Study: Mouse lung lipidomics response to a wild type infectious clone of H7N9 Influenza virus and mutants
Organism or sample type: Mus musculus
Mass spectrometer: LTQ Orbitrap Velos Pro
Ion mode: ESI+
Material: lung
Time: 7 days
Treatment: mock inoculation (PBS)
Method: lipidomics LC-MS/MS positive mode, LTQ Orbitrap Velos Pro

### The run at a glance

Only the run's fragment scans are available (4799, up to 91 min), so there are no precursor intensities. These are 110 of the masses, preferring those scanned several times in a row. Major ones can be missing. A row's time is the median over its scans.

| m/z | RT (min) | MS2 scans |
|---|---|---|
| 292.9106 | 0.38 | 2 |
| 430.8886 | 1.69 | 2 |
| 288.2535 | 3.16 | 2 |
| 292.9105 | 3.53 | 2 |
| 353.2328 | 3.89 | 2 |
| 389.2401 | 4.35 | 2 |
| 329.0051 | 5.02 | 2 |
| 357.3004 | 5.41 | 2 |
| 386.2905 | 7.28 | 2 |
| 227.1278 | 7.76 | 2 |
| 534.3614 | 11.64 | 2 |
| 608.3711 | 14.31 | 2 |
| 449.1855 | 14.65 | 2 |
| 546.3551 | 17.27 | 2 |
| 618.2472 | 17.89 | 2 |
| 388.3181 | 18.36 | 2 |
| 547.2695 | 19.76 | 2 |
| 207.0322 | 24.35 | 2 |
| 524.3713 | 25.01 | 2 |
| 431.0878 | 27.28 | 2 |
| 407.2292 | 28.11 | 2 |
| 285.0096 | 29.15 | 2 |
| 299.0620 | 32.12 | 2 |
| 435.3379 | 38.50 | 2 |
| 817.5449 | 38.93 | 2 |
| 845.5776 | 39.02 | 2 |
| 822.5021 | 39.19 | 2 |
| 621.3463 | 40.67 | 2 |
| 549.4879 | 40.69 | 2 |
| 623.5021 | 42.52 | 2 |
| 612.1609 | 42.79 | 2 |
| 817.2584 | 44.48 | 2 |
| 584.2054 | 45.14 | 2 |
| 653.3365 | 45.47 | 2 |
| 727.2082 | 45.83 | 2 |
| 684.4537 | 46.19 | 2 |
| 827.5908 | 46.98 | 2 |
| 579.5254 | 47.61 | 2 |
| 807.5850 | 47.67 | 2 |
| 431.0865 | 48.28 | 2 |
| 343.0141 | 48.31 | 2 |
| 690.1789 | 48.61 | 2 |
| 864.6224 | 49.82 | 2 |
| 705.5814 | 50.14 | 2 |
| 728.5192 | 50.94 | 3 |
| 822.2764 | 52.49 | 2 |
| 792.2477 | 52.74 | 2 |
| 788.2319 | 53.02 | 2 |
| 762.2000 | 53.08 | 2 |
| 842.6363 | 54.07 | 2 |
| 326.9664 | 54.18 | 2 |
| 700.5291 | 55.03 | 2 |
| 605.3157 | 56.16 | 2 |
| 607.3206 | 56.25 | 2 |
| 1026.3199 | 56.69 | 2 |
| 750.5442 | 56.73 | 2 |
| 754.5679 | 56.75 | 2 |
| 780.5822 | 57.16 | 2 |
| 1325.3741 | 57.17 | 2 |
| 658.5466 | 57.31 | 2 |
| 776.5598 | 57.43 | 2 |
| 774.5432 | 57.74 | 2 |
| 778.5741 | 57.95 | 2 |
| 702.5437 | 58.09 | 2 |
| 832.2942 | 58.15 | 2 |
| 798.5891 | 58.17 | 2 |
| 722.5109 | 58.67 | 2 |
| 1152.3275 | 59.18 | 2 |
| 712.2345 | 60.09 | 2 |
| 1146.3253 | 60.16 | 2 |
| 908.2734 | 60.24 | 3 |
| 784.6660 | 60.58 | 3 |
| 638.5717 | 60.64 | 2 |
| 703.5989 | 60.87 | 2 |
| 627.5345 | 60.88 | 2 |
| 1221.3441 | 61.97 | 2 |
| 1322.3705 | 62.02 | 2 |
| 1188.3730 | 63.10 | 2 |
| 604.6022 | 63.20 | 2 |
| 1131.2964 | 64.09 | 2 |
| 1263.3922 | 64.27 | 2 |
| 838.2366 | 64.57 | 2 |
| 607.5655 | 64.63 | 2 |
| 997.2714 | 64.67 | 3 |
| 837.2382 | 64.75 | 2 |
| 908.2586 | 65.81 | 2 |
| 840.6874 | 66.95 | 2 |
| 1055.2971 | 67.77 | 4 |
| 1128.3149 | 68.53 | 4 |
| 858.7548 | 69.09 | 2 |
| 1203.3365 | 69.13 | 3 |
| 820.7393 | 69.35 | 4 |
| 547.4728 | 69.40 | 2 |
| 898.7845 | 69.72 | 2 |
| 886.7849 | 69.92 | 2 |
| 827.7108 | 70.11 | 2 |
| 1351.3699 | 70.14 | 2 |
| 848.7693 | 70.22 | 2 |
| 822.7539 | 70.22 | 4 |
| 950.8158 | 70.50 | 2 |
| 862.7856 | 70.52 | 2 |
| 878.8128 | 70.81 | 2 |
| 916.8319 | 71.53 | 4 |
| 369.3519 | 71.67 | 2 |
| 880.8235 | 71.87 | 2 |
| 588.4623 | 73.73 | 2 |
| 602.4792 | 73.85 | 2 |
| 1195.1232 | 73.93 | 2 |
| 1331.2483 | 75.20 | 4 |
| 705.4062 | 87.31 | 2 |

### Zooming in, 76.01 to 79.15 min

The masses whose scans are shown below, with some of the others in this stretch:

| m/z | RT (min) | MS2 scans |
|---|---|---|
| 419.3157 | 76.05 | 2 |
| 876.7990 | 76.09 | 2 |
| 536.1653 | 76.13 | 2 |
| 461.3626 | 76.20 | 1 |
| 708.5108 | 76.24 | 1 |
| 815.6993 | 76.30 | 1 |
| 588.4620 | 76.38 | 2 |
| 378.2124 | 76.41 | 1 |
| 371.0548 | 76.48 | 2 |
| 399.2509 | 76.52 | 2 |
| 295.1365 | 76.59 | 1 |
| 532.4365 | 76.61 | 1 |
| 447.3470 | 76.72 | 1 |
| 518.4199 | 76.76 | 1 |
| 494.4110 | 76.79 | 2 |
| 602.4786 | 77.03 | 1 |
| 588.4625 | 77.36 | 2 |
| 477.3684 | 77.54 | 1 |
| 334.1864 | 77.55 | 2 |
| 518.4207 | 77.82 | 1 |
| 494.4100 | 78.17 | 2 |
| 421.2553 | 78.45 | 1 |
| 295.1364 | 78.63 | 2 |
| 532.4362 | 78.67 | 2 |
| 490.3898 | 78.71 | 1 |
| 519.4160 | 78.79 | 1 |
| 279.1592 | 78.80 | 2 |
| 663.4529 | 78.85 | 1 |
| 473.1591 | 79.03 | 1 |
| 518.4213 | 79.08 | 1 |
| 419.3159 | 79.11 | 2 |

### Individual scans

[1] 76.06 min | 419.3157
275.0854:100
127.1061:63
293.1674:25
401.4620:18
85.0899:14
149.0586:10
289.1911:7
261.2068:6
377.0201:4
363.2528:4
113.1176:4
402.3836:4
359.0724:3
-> Ion formula probably C26H43O4+. Some main peaks are unassigned, so the spectrum may be mixed.

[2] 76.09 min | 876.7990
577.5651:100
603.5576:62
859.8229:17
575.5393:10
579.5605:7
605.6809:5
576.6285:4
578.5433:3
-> The ion is C55H106NO6+. A better scan would help confirm this.

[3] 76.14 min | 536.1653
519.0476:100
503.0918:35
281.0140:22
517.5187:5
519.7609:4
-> Likely siloxane background ion. A better scan would help confirm this.

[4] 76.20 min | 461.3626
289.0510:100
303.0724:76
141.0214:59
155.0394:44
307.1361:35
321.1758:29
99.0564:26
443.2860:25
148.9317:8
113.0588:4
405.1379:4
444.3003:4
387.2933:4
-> The ion is C29H49O4+. A better scan would help confirm this. Some main peaks are unassigned, so the spectrum may be mixed.

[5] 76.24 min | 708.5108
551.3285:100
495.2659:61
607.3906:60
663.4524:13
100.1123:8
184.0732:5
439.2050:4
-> Losses from the precursor: C2H7N to 663.4524. Low-mass fragments fit 100.1123 C6H14N+. Formula candidates: C44H71NO4P+, score 0.13.

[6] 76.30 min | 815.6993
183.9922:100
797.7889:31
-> Tentatively the lipid SM 42:1;O2 (C47H95N2O6P, [M+H]+).

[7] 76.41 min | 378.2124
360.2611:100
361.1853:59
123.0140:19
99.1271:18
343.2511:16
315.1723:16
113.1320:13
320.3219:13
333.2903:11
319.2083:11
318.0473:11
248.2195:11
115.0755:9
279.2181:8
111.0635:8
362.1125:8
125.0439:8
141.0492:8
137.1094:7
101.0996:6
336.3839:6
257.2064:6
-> Low-mass fragments fit 115.0755 C6H11O2+, 113.1320 C8H17+.

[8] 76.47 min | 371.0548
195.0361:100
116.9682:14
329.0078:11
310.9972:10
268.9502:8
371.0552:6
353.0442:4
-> Likely metal adduct ion.

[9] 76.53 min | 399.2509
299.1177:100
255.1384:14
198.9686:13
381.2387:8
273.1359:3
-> The ion is C18H40O7P+. A better scan would help confirm this. Some main peaks are unassigned, so the spectrum may be mixed.

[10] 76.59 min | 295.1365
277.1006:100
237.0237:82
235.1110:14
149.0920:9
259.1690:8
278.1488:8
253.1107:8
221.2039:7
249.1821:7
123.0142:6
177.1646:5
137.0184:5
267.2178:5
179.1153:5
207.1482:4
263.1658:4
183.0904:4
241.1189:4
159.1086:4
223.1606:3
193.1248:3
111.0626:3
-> Likely siloxane background ion. A better scan would help confirm this.

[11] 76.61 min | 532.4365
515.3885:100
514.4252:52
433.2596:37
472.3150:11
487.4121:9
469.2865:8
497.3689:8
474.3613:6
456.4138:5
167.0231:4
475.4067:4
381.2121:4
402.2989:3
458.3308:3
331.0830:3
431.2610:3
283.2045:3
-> Losses from the precursor: H2O to 514.4252. Ion formula probably C33H58NO4+. Some main peaks are unassigned, so the spectrum may be mixed.

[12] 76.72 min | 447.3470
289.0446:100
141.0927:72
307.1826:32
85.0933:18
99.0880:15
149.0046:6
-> Ion formula probably C28H47O4+. Some main peaks are unassigned, so the spectrum may be mixed.

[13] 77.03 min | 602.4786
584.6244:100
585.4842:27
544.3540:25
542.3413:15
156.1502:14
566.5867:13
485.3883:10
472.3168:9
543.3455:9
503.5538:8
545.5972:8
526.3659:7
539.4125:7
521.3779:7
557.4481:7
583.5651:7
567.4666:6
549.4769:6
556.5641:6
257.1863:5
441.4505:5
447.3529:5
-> Ion formula probably C37H64NO5+.

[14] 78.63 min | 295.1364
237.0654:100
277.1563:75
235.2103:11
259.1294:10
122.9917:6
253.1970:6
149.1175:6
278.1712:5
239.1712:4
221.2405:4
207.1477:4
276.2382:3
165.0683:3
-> Likely siloxane background ion. A better scan would help confirm this.

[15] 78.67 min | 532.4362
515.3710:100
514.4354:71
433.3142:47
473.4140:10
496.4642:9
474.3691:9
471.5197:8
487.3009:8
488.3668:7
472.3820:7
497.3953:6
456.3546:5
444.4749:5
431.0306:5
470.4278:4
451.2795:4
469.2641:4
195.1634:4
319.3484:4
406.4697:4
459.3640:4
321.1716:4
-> Ion formula probably C33H58NO4+. A better scan would help confirm this. Some main peaks are unassigned, so the spectrum may be mixed.

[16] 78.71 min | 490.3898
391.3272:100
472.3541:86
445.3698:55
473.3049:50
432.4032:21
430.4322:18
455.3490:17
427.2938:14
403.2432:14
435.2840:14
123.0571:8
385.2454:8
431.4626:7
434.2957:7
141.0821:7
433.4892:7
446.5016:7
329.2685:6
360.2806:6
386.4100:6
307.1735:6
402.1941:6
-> Losses from the precursor: CH3NO to 445.3698. Ion formula probably C30H52NO4+.

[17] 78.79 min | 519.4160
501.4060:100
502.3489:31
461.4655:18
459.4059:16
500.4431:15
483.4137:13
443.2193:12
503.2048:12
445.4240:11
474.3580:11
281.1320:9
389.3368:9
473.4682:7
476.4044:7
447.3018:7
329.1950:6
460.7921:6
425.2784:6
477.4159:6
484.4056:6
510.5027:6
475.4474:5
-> Losses from the precursor: H2O to 501.4060, C2H7N to 474.3580. Ion formula probably C31H55N2O4+.

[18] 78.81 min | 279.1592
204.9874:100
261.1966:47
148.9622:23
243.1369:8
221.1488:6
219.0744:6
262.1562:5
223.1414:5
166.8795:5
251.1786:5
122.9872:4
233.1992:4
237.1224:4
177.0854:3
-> The ion is C16H23O4+. A better scan would help confirm this. Some main peaks are unassigned, so the spectrum may be mixed.

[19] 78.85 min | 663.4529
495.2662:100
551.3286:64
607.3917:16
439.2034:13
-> Losses from the precursor: C4H8 to 607.3917. [M+H]+ of C42H63O4P, probably Tris(2,4-di-tert-butylphenyl)phosphate, CC(C)(C)c1ccc(OP(=O)(Oc2ccc(C(C)(C)C)cc2C(C)(C)C)Oc2ccc(C(C)(C)C)cc2C(C)(C)C)c(C(C)(C)C)c1. Likely class: Organic phosphoric acids and derivatives.
Candidates for C42H63O4P [M+H]+, with the chance of each: 0.80 Tris(2,4-di-tert-butylphenyl)phosphate, CC(C)(C)c1ccc(OP(=O)(Oc2ccc(C(C)(C)C)cc2C(C)(C)C)Oc2ccc(C(C)(C)C)cc2C(C)(C)C)c(C(C)(C)C)c1; 0.04 tris(3,5-ditert-butylphenyl) phosphate, CC(C)(C)c1cc(OP(=O)(Oc2cc(C(C)(C)C)cc(C(C)(C)C)c2)Oc2cc(C(C)(C)C)cc(C(C)(C)C)c2)cc(C(C)(C)C)c1; 0.16 something else

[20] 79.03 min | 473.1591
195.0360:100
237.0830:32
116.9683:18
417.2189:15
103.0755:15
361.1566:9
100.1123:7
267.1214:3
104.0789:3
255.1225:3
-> Low-mass fragments fit 103.0755 C5H11O2+, 100.1123 C6H14N+. Formula candidates: C20H29N2O9S+, score 0.09.

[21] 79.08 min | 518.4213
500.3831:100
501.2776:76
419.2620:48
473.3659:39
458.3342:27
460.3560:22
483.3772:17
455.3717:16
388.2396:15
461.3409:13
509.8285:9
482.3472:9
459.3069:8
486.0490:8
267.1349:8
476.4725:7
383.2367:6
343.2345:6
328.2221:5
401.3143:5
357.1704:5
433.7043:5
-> Losses from the precursor: C2H7N to 473.3659. Ion formula probably C32H56NO4+. A better scan would help confirm this.

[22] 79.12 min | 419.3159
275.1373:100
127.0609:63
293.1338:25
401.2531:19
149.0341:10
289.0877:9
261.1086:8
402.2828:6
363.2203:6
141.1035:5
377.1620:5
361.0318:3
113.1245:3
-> Ion formula probably C26H43O4+. A better scan would help confirm this. Some main peaks are unassigned, so the spectrum may be mixed.

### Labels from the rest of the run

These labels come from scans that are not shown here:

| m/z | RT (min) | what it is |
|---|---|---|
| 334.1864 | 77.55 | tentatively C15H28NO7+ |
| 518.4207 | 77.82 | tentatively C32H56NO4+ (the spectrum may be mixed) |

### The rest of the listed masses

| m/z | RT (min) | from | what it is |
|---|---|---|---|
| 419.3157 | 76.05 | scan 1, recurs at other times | tentatively C26H43O4+ (the spectrum may be mixed) (perhaps background, or a peak's tail) |
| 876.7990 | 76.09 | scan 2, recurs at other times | probably C55H106NO6+ (perhaps background, or a peak's tail) |
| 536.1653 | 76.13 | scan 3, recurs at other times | probably a siloxane background ion (perhaps background, or a peak's tail) |
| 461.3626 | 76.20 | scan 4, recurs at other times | probably C29H49O4+ (the spectrum may be mixed) (perhaps background, or a peak's tail) |
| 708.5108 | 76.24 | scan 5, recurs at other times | unassigned (perhaps background, or a peak's tail) |
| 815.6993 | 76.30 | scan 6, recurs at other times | tentatively SM 42:1;O2, C47H95N2O6P [M+H]+ (perhaps background, or a peak's tail) |
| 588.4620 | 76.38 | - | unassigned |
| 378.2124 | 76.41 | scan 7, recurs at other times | unassigned (perhaps background, or a peak's tail) |
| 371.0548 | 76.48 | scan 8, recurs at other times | probably a metal adduct ion (perhaps background, or a peak's tail) |
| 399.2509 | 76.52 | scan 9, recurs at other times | probably C18H40O7P+ (the spectrum may be mixed) (perhaps background, or a peak's tail) |
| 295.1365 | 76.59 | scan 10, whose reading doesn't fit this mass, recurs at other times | unassigned (perhaps background, or a peak's tail) |
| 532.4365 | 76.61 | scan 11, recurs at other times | tentatively C33H58NO4+ (the spectrum may be mixed) (perhaps background, or a peak's tail) |
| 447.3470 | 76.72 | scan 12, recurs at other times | tentatively C28H47O4+ (the spectrum may be mixed) (perhaps background, or a peak's tail) |
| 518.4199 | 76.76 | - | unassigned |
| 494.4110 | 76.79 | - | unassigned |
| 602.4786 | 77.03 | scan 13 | tentatively C37H64NO5+ |
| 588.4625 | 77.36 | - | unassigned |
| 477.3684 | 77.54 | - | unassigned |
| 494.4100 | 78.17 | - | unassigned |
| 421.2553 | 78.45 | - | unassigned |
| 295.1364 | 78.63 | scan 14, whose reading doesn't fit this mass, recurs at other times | unassigned (perhaps background, or a peak's tail) |
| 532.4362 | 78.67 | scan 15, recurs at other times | tentatively C33H58NO4+ (the spectrum may be mixed) (perhaps background, or a peak's tail) |
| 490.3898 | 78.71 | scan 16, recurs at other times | tentatively C30H52NO4+ (perhaps background, or a peak's tail) |
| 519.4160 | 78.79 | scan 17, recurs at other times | tentatively C31H55N2O4+ (perhaps background, or a peak's tail) |
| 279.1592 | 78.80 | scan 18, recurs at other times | probably C16H23O4+ (the spectrum may be mixed) (perhaps background, or a peak's tail) |
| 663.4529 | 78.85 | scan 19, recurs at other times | likely Tris(2,4-di-tert-butylphenyl)phosphate, C42H63O4P [M+H]+, usually a lab contaminant (perhaps background, or a peak's tail) |
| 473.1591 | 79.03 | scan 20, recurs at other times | unassigned (perhaps background, or a peak's tail) |
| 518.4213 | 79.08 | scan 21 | tentatively C32H56NO4+ |
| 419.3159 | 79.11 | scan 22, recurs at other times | tentatively C26H43O4+ (the spectrum may be mixed) (perhaps background, or a peak's tail) |